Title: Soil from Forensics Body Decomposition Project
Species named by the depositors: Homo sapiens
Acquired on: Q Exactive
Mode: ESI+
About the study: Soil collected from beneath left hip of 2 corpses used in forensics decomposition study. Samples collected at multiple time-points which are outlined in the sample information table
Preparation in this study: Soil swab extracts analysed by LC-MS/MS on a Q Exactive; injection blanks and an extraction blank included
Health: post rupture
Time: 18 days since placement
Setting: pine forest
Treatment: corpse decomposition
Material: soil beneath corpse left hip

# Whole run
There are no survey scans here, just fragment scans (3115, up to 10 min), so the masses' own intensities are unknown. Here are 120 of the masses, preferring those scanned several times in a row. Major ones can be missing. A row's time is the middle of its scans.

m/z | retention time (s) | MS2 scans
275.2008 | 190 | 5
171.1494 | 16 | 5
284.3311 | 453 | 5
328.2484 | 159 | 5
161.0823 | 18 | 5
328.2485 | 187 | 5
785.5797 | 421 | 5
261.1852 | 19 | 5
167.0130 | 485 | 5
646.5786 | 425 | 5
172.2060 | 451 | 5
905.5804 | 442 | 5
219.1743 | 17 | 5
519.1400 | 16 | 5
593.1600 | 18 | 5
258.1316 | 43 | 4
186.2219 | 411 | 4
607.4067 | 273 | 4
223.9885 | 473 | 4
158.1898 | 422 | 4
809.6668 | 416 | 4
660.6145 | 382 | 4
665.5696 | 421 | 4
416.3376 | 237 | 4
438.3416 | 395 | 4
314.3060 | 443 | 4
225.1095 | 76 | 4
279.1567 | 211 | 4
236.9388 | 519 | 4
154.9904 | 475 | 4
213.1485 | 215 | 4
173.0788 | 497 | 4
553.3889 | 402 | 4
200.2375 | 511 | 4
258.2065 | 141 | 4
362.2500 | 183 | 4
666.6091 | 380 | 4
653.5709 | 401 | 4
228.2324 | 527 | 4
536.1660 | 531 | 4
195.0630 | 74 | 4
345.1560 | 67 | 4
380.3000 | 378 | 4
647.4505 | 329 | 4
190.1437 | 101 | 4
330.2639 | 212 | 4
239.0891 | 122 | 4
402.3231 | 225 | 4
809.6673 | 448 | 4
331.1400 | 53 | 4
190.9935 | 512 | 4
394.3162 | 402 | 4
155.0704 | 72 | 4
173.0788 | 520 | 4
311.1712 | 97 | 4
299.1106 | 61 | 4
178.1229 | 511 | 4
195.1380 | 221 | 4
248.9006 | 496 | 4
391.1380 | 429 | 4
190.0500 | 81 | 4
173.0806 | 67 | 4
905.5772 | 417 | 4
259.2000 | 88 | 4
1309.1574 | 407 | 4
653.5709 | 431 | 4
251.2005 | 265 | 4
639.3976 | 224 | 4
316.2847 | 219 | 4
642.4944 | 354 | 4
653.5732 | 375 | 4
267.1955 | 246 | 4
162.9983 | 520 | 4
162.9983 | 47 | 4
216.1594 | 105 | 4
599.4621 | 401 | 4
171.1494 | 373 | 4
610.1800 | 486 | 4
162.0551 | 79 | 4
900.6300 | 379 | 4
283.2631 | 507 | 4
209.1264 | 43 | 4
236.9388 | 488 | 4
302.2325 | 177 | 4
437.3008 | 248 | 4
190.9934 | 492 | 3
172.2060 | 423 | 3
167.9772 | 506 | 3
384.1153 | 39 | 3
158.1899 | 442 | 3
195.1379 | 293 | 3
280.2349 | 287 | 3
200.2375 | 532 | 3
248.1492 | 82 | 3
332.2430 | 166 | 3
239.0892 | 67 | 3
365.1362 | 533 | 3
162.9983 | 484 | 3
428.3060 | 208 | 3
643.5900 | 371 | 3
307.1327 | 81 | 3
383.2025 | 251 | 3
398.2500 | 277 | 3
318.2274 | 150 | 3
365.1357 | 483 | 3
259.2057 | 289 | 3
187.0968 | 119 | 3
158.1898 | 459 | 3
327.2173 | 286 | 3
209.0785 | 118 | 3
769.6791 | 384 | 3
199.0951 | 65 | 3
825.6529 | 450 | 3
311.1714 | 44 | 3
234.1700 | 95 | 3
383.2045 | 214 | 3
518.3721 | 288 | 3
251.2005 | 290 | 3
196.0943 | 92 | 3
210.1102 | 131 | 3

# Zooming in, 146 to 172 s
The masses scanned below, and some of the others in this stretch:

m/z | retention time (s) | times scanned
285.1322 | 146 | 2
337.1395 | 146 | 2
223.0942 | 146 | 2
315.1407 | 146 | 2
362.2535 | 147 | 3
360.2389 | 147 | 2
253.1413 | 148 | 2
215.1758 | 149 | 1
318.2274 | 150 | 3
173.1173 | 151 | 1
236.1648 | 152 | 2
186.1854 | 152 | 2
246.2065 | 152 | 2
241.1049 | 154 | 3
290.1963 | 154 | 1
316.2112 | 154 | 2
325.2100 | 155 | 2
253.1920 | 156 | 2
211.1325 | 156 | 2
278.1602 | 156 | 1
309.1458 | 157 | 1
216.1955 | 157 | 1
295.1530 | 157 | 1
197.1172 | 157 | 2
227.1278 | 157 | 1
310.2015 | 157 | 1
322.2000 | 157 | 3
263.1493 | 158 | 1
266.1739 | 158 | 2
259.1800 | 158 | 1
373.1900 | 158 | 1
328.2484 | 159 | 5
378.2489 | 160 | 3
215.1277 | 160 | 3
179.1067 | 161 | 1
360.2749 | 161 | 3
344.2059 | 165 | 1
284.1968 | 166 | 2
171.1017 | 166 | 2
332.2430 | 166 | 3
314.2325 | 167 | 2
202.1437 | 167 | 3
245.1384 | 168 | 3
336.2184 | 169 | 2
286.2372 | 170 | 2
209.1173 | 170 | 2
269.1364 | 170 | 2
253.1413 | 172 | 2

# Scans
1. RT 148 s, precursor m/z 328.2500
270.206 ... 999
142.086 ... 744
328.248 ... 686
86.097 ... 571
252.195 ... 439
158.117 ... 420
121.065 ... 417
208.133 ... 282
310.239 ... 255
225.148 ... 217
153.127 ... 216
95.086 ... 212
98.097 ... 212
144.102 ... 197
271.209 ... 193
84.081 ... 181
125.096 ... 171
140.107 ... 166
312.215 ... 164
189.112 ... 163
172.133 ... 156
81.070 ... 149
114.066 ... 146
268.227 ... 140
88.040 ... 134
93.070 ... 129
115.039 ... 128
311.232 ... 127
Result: The ion is C18H34NO4+.
Peaks:
  81.070 C6H9+
  84.081 C5H10N+
  86.097 C5H12N+
  88.040 C3H6NO2+
  93.070 C7H9+
  95.086 C7H11+
  98.097 C6H12N+
  115.039 C5H7O3+
  121.065 C8H9O+
  140.107 C8H14NO+
  142.086 C7H12NO2+
  144.102 C7H14NO2+
  153.127 C10H17O+
  158.117 C8H16NO2+
  172.133 C9H18NO2+
  189.112 C9H17O4+
  225.148 C13H21O3+
  252.195 C15H26NO2+ (C3H8O2 lost)
  268.227 C16H30NO2+ (C2H4O2 lost)
  270.206 C15H28NO3+ (C3H6O lost)
  310.239 C18H32NO3+ (H2O lost)
  328.248 C18H34NO4+ precursor

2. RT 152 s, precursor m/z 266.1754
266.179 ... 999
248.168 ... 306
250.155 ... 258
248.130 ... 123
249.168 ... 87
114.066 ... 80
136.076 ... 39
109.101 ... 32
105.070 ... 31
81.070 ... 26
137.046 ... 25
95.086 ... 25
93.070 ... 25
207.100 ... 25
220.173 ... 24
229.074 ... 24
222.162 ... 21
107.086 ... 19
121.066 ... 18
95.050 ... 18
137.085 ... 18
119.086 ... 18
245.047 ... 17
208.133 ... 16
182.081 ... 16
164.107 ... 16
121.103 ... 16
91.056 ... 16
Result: Fragments with one fitting formula: 119.086 C9H11+, 109.101 C8H13+, 107.086 C8H11+, 105.070 C8H9+, 95.086 C7H11+, 95.050 C6H7O+, 93.070 C7H9+, 81.070 C6H9+. No formula scored well. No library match.

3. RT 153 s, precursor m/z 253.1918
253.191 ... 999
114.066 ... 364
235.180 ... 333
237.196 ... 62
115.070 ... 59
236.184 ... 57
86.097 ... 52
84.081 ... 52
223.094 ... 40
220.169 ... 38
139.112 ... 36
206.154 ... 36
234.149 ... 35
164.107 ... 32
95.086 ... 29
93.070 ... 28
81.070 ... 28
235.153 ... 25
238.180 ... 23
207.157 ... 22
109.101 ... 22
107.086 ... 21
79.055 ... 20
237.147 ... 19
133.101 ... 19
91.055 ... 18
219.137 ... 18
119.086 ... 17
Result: Fragments with one fitting formula: 109.101 C8H13+, 107.086 C8H11+, 95.086 C7H11+, 93.070 C7H9+, 86.097 C5H12N+, 84.081 C5H10N+, 81.070 C6H9+, 79.055 C6H7+. No formula scored well. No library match.

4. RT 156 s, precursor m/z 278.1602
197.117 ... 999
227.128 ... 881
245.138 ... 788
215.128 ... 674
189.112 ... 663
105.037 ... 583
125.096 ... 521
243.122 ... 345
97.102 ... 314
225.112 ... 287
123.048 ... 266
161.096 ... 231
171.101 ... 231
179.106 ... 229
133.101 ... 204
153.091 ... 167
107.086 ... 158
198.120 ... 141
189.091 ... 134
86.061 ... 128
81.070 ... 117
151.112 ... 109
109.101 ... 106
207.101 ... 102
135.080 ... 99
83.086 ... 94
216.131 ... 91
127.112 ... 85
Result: Ion C12H24NO6+, likely [M+NH4]+ of C12H20O6; structure open.
Possible structures for C12H20O6 [M+NH4]+ (probability):
  O=C(O)CCCCCCCC(=O)CC(O)C(=O)O (in silico) 14%
  8-[(2S,4S)-2,4-dihydroxy-3-oxooxolan-2-yl]octanoic acid, O=C(O)CCCCCCCC1(O)OCC(O)C1=O 9%
  none of these 77%
Peaks:
  81.070 C6H9+
  83.086 C6H11+
  97.102 C7H13+
  107.086 C8H11+
  109.101 C8H13+
  127.112 C8H15O+
  135.080 C9H11O+
  151.112 C10H15O+
  153.091 C9H13O2+
  161.096 C11H13O+
  171.101 C9H15O3+
  179.106 C11H15O2+
  189.091 C12H13O2+
  189.112 C9H17O4+ (C3H7NO2 lost)
  197.117 C11H17O3+
  207.101 C12H15O3+
  215.128 C11H19O4+ (CH5NO2 lost)
  225.112 C12H17O4+ (2 H2O + NH3 lost)
  243.122 C12H19O5+ (H2O + NH3 lost)

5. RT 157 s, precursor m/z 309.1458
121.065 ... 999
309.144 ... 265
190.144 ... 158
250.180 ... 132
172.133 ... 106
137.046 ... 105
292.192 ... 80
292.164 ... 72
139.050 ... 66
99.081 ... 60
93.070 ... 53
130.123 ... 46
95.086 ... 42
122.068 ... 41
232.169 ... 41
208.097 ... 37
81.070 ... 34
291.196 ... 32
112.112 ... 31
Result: Fragments with one fitting formula: 139.050 C6H7N2O2+, 137.046 C5H5N4O+, 121.065 C8H9O+, 99.081 C6H11O+, 93.070 C7H9+. Candidate ion formulas, none certain: C15H21N2O5+ 0.49. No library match.

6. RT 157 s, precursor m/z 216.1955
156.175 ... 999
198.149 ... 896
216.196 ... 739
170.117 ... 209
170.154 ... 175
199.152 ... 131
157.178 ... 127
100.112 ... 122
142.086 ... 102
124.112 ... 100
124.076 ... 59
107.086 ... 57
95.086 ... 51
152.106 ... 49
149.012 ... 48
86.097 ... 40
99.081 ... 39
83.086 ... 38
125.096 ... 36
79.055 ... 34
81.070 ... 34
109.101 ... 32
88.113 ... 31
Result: Ion C12H26NO2+, likely [M+H]+ of C12H25NO2; structure open.

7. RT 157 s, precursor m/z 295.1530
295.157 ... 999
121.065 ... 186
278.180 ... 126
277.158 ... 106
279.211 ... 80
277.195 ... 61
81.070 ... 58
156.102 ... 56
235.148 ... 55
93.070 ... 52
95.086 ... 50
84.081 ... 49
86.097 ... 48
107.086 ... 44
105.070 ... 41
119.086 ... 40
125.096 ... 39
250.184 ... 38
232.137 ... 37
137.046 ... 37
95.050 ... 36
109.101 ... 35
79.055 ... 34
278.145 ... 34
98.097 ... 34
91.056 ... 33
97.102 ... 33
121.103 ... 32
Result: Fragments with one fitting formula: 137.046 C5H5N4O+, 121.065 C8H9O+, 119.086 C9H11+, 109.101 C8H13+, 107.086 C8H11+, 105.070 C8H9+, 98.097 C6H12N+, 97.102 C7H13+, 95.086 C7H11+, 95.050 C6H7O+, 93.070 C7H9+, 86.097 C5H12N+, 84.081 C5H10N+, 81.070 C6H9+, 79.055 C6H7+. No formula scored well. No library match.

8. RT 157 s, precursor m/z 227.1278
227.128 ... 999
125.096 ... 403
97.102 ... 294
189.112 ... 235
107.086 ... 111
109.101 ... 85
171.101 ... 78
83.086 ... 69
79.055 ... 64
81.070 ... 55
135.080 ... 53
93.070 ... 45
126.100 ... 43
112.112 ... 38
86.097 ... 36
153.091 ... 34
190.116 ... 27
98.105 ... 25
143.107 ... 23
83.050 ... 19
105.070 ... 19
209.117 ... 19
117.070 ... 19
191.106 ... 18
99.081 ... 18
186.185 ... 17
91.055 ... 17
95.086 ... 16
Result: The ion is C12H19O4+.
Peaks:
  79.055 C6H7+
  81.070 C6H9+
  83.050 C5H7O+
  83.086 C6H11+
  91.055 C7H7+
  93.070 C7H9+
  95.086 C7H11+
  97.102 C7H13+
  99.081 C6H11O+
  105.070 C8H9+
  107.086 C8H11+
  109.101 C8H13+
  117.070 C9H9+
  135.080 C9H11O+ (C3H8O3 lost)
  143.107 C8H15O2+ (C4H4O2 lost)
  153.091 C9H13O2+ (C3H6O2 lost)
  171.101 C9H15O3+ (C3H4O lost)
  189.112 C9H17O4+ (C3H2 lost)
  191.106 C12H15O2+ (2 H2O lost)
  209.117 C12H17O3+ (H2O lost)
  227.128 C12H19O4+ precursor

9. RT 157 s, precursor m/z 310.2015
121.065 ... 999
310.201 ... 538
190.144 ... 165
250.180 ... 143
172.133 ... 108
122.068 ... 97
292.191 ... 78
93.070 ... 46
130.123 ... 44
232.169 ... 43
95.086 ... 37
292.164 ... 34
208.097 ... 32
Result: The ion is C17H28NO4+.
Peaks:
  93.070 C7H9+
  121.065 C8H9O+
  130.123 C7H16NO+
  172.133 C9H18NO2+
  190.144 C9H20NO3+
  232.169 C15H22NO+ (C2H6O3 lost)
  250.180 C15H24NO2+ (C2H4O2 lost)
  292.191 C17H26NO3+ (H2O lost)
  310.201 C17H28NO4+ precursor

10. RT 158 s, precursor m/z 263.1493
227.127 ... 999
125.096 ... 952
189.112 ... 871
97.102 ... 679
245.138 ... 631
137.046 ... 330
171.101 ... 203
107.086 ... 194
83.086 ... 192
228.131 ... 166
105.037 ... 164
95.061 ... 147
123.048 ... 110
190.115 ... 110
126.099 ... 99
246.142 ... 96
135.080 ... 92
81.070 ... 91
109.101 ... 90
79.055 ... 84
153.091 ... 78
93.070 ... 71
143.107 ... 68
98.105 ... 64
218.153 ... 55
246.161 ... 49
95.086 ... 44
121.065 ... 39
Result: C12H22O6, [M+H]+: MG 9:1;O2 or an isomer (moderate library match).
Peaks:
  79.055 C6H7+
  81.070 C6H9+
  83.086 C6H11+
  93.070 C7H9+
  95.086 C7H11+
  97.102 C7H13+
  107.086 C8H11+
  109.101 C8H13+
  135.080 C9H11O+
  143.107 C8H15O2+
  153.091 C9H13O2+
  171.101 C9H15O3+ (C3H8O3 lost)
  189.112 C9H17O4+ (C3H6O2 lost)
  227.127 C12H19O4+ (2 H2O lost)
  245.138 C12H21O5+ (H2O lost)

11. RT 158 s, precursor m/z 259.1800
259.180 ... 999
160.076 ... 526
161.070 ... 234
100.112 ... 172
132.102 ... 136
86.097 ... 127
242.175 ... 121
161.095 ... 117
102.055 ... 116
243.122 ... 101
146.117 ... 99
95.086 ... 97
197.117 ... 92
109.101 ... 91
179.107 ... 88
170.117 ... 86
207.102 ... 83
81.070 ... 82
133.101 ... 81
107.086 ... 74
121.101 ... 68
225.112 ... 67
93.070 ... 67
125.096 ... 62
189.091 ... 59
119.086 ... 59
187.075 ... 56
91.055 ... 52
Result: Fragments with one fitting formula: 119.086 C9H11+, 109.101 C8H13+, 107.086 C8H11+, 100.112 C6H14N+, 95.086 C7H11+, 93.070 C7H9+, 91.055 C7H7+, 86.097 C5H12N+, 81.070 C6H9+. No formula scored well. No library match.

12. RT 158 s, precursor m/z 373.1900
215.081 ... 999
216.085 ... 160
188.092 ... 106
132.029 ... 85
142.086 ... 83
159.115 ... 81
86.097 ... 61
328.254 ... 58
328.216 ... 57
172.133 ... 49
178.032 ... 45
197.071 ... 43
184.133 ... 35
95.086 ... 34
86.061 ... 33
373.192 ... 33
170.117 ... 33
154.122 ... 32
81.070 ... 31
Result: Fragments with one fitting formula: 142.086 C7H12NO2+, 86.097 C5H12N+. Candidate ion formulas, none certain: C16H29N4O4S+ 0.20. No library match.

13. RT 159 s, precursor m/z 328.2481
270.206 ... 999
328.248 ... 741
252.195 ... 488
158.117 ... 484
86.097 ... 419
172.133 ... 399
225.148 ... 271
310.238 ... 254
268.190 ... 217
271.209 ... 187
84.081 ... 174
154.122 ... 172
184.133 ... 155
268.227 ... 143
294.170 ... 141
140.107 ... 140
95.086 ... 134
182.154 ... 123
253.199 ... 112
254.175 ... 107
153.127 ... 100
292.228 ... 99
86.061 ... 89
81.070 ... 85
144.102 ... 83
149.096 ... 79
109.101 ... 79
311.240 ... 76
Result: The ion is C18H34NO4+.
Peaks:
  81.070 C6H9+
  84.081 C5H10N+
  86.061 C4H8NO+
  86.097 C5H12N+
  95.086 C7H11+
  109.101 C8H13+
  140.107 C8H14NO+
  144.102 C7H14NO2+
  149.096 C10H13O+
  153.127 C10H17O+
  154.122 C9H16NO+
  158.117 C8H16NO2+
  172.133 C9H18NO2+
  182.154 C11H20NO+
  184.133 C10H18NO2+
  225.148 C13H21O3+
  252.195 C15H26NO2+ (C3H8O2 lost)
  254.175 C14H24NO3+ (C4H10O lost)
  268.190 C15H26NO3+ (C3H8O lost)
  268.227 C16H30NO2+ (C2H4O2 lost)
  270.206 C15H28NO3+ (C3H6O lost)
  292.228 C18H30NO2+ (2 H2O lost)
  310.238 C18H32NO3+ (H2O lost)
  328.248 C18H34NO4+ precursor

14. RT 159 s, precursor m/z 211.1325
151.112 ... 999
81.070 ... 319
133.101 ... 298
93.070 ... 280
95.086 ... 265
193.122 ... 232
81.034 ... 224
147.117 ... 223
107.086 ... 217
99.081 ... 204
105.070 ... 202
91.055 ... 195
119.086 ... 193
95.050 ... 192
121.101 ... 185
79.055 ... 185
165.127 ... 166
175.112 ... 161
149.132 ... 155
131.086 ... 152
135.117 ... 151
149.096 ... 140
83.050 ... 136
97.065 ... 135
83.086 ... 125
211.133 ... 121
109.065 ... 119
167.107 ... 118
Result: The ion is C12H19O3+.
Peaks:
  79.055 C6H7+
  81.034 C5H5O+
  81.070 C6H9+
  83.050 C5H7O+
  83.086 C6H11+
  91.055 C7H7+
  93.070 C7H9+
  95.050 C6H7O+
  95.086 C7H11+
  97.065 C6H9O+
  99.081 C6H11O+
  105.070 C8H9+
  107.086 C8H11+
  109.065 C7H9O+
  119.086 C9H11+ (C3H8O3 lost)
  131.086 C10H11+
  147.117 C11H15+ (CH2O2 + H2O lost)
  149.096 C10H13O+ (C2H6O2 lost)
  149.132 C11H17+ (CH2O3 lost)
  151.112 C10H15O+ (C2H4O2 lost)
  165.127 C11H17O+ (CH2O2 lost)
  167.107 C10H15O2+ (C2H4O lost)
  175.112 C12H15O+ (2 H2O lost)
  193.122 C12H17O2+ (H2O lost)
  211.133 C12H19O3+ precursor

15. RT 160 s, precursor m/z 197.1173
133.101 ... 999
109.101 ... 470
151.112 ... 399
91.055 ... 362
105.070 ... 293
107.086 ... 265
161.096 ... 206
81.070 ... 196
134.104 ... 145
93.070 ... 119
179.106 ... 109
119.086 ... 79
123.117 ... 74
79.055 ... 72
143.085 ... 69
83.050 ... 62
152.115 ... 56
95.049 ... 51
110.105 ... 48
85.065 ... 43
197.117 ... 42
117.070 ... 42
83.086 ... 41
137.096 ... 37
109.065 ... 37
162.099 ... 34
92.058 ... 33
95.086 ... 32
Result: The ion is C11H17O3+.
Peaks:
  79.055 C6H7+
  81.070 C6H9+
  83.050 C5H7O+
  83.086 C6H11+
  85.065 C5H9O+
  91.055 C7H7+
  93.070 C7H9+
  95.049 C6H7O+
  105.070 C8H9+ (C3H8O3 lost)
  107.086 C8H11+ (C3H6O3 lost)
  109.101 C8H13+ (C3H4O3 lost)
  117.070 C9H9+
  119.086 C9H11+ (C2H6O3 lost)
  123.117 C9H15+ (C2H2O3 lost)
  143.085 C11H11+ (3 H2O lost)
  151.112 C10H15O+ (CH2O2 lost)
  161.096 C11H13O+ (2 H2O lost)
  179.106 C11H15O2+ (H2O lost)
  197.117 C11H17O3+ precursor

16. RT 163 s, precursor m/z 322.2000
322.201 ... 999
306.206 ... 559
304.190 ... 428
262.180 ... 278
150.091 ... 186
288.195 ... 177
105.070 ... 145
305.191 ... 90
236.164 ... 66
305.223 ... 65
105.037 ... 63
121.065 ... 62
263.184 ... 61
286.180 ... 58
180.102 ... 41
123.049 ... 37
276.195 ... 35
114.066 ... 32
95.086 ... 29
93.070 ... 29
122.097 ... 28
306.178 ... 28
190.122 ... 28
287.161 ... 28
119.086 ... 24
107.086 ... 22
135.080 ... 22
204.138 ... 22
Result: Best ion formula, uncertain: C18H28NO4+.
Peaks:
  93.070 C7H9+
  95.086 C7H11+
  105.070 C8H9+
  107.086 C8H11+
  119.086 C9H11+
  121.065 C8H9O+
  122.097 C8H12N+
  150.091 C9H12NO+
  180.102 C10H14NO2+
  190.122 C12H16NO+
  236.164 C14H22NO2+ (C4H6O2 lost)
  262.180 C16H24NO2+ (C2H4O2 lost)
  276.195 C17H26NO2+ (CH2O2 lost)
  286.180 C18H24NO2+ (2 H2O lost)
  304.190 C18H26NO3+ (H2O lost)
  322.201 C18H28NO4+ precursor

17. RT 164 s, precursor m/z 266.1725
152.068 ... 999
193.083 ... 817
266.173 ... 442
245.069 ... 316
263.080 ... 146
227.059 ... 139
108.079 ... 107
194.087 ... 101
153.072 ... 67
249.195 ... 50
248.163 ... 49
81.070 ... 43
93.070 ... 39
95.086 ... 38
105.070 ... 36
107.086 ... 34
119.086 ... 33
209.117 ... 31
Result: Ion C13H25NNaO3+, likely [M+Na]+ of C13H25NO3; structure open. Another ion of the same compound would help confirm this.
Peaks:
  81.070 C6H9+
  108.079 C5H11NNa+
  152.068 C6H11NNaO2+
  193.083 C9H14NaO3+ (C4H11N lost)
  248.163 C13H23NNaO2+ (H2O lost)
  266.173 C13H25NNaO3+ precursor

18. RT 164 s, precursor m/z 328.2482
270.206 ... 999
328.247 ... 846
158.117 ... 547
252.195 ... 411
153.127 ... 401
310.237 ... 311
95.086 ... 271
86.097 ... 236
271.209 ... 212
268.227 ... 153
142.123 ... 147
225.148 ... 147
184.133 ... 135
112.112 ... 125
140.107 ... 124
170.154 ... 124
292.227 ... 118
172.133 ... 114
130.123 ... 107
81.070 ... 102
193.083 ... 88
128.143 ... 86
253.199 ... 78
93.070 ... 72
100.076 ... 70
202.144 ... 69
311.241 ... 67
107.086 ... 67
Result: The ion is C18H34NO4+.
Peaks:
  81.070 C6H9+
  86.097 C5H12N+
  93.070 C7H9+
  95.086 C7H11+
  100.076 C5H10NO+
  107.086 C8H11+
  112.112 C7H14N+
  128.143 C8H18N+
  130.123 C7H16NO+
  140.107 C8H14NO+
  142.123 C8H16NO+
  153.127 C10H17O+
  158.117 C8H16NO2+
  170.154 C10H20NO+
  172.133 C9H18NO2+
  184.133 C10H18NO2+
  202.144 C10H20NO3+
  225.148 C13H21O3+
  252.195 C15H26NO2+ (C3H8O2 lost)
  268.227 C16H30NO2+ (C2H4O2 lost)
  270.206 C15H28NO3+ (C3H6O lost)
  292.227 C18H30NO2+ (2 H2O lost)
  310.237 C18H32NO3+ (H2O lost)
  328.247 C18H34NO4+ precursor

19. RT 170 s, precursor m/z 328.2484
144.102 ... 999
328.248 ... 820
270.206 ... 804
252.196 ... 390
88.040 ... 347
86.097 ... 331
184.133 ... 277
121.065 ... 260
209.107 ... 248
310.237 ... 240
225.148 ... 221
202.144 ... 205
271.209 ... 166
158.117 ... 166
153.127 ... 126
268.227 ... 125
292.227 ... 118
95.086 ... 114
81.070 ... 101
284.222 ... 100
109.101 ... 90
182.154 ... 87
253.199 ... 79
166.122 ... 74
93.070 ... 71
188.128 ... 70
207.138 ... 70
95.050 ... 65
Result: The ion is C18H34NO4+.
Peaks:
  81.070 C6H9+
  86.097 C5H12N+
  88.040 C3H6NO2+
  93.070 C7H9+
  95.050 C6H7O+
  95.086 C7H11+
  109.101 C8H13+
  121.065 C8H9O+
  144.102 C7H14NO2+
  153.127 C10H17O+
  158.117 C8H16NO2+
  166.122 C10H16NO+
  182.154 C11H20NO+
  184.133 C10H18NO2+
  188.128 C9H18NO3+
  202.144 C10H20NO3+
  225.148 C13H21O3+
  252.196 C15H26NO2+ (C3H8O2 lost)
  268.227 C16H30NO2+ (C2H4O2 lost)
  270.206 C15H28NO3+ (C3H6O lost)
  284.222 C16H30NO3+ (C2H4O lost)
  292.227 C18H30NO2+ (2 H2O lost)
  310.237 C18H32NO3+ (H2O lost)
  328.248 C18H34NO4+ precursor

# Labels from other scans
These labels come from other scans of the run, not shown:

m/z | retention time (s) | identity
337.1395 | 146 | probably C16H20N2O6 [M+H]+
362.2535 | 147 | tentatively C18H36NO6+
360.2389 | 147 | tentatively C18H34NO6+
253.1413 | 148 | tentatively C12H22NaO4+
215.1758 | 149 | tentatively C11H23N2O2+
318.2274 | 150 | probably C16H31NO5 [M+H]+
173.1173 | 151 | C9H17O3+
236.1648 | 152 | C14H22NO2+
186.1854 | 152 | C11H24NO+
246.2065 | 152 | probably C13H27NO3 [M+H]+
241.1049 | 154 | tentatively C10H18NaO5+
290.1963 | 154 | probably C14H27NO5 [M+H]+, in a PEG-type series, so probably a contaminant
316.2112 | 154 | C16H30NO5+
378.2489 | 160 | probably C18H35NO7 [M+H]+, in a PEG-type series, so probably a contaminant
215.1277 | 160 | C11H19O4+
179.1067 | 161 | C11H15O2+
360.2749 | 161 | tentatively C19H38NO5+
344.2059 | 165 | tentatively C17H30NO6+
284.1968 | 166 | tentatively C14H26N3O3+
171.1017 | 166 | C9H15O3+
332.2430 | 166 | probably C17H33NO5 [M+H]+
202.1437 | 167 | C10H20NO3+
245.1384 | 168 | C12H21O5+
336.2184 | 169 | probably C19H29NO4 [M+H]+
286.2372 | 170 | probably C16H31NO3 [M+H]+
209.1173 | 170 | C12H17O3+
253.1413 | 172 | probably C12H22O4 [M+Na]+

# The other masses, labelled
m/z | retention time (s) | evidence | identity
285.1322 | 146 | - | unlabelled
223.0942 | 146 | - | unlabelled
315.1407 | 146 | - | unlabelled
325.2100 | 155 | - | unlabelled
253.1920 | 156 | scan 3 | unlabelled
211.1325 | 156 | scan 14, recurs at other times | C12H19O3+ (perhaps background, or a peak's tail)
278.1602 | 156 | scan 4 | probably C12H20O6 [M+NH4]+
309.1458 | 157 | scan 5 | unlabelled
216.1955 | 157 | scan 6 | probably C12H25NO2 [M+H]+
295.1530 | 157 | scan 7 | unlabelled
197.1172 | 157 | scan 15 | C11H17O3+
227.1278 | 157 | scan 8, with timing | probably [M+H-2H2O]+ of the molecule that gives 263.1493 (tentatively MG 9:1;O2 or an isomer)
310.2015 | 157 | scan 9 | C17H28NO4+
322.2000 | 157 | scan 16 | tentatively C18H28NO4+
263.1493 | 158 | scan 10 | tentatively MG 9:1;O2 or an isomer, C12H22O6 [M+H]+
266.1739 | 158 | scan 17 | probably C13H25NO3 [M+Na]+
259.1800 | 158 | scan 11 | unlabelled
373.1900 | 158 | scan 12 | unlabelled
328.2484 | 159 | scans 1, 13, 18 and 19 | C18H34NO4+
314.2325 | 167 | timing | probably [M+H-H2O]+ of the molecule that gives 332.2430 (C17H33NO5)
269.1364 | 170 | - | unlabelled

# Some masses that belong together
- At 158 s, 2 masses probably come from one molecule, tentatively MG 9:1;O2 or an isomer (C12H22O6): 263.1493 [M+H]+ and 227.1278 [M+H-2H2O]+.
- At 166 s, 2 masses probably come from one molecule, C17H33NO5: 332.2430 [M+H]+ and 314.2325 [M+H-H2O]+.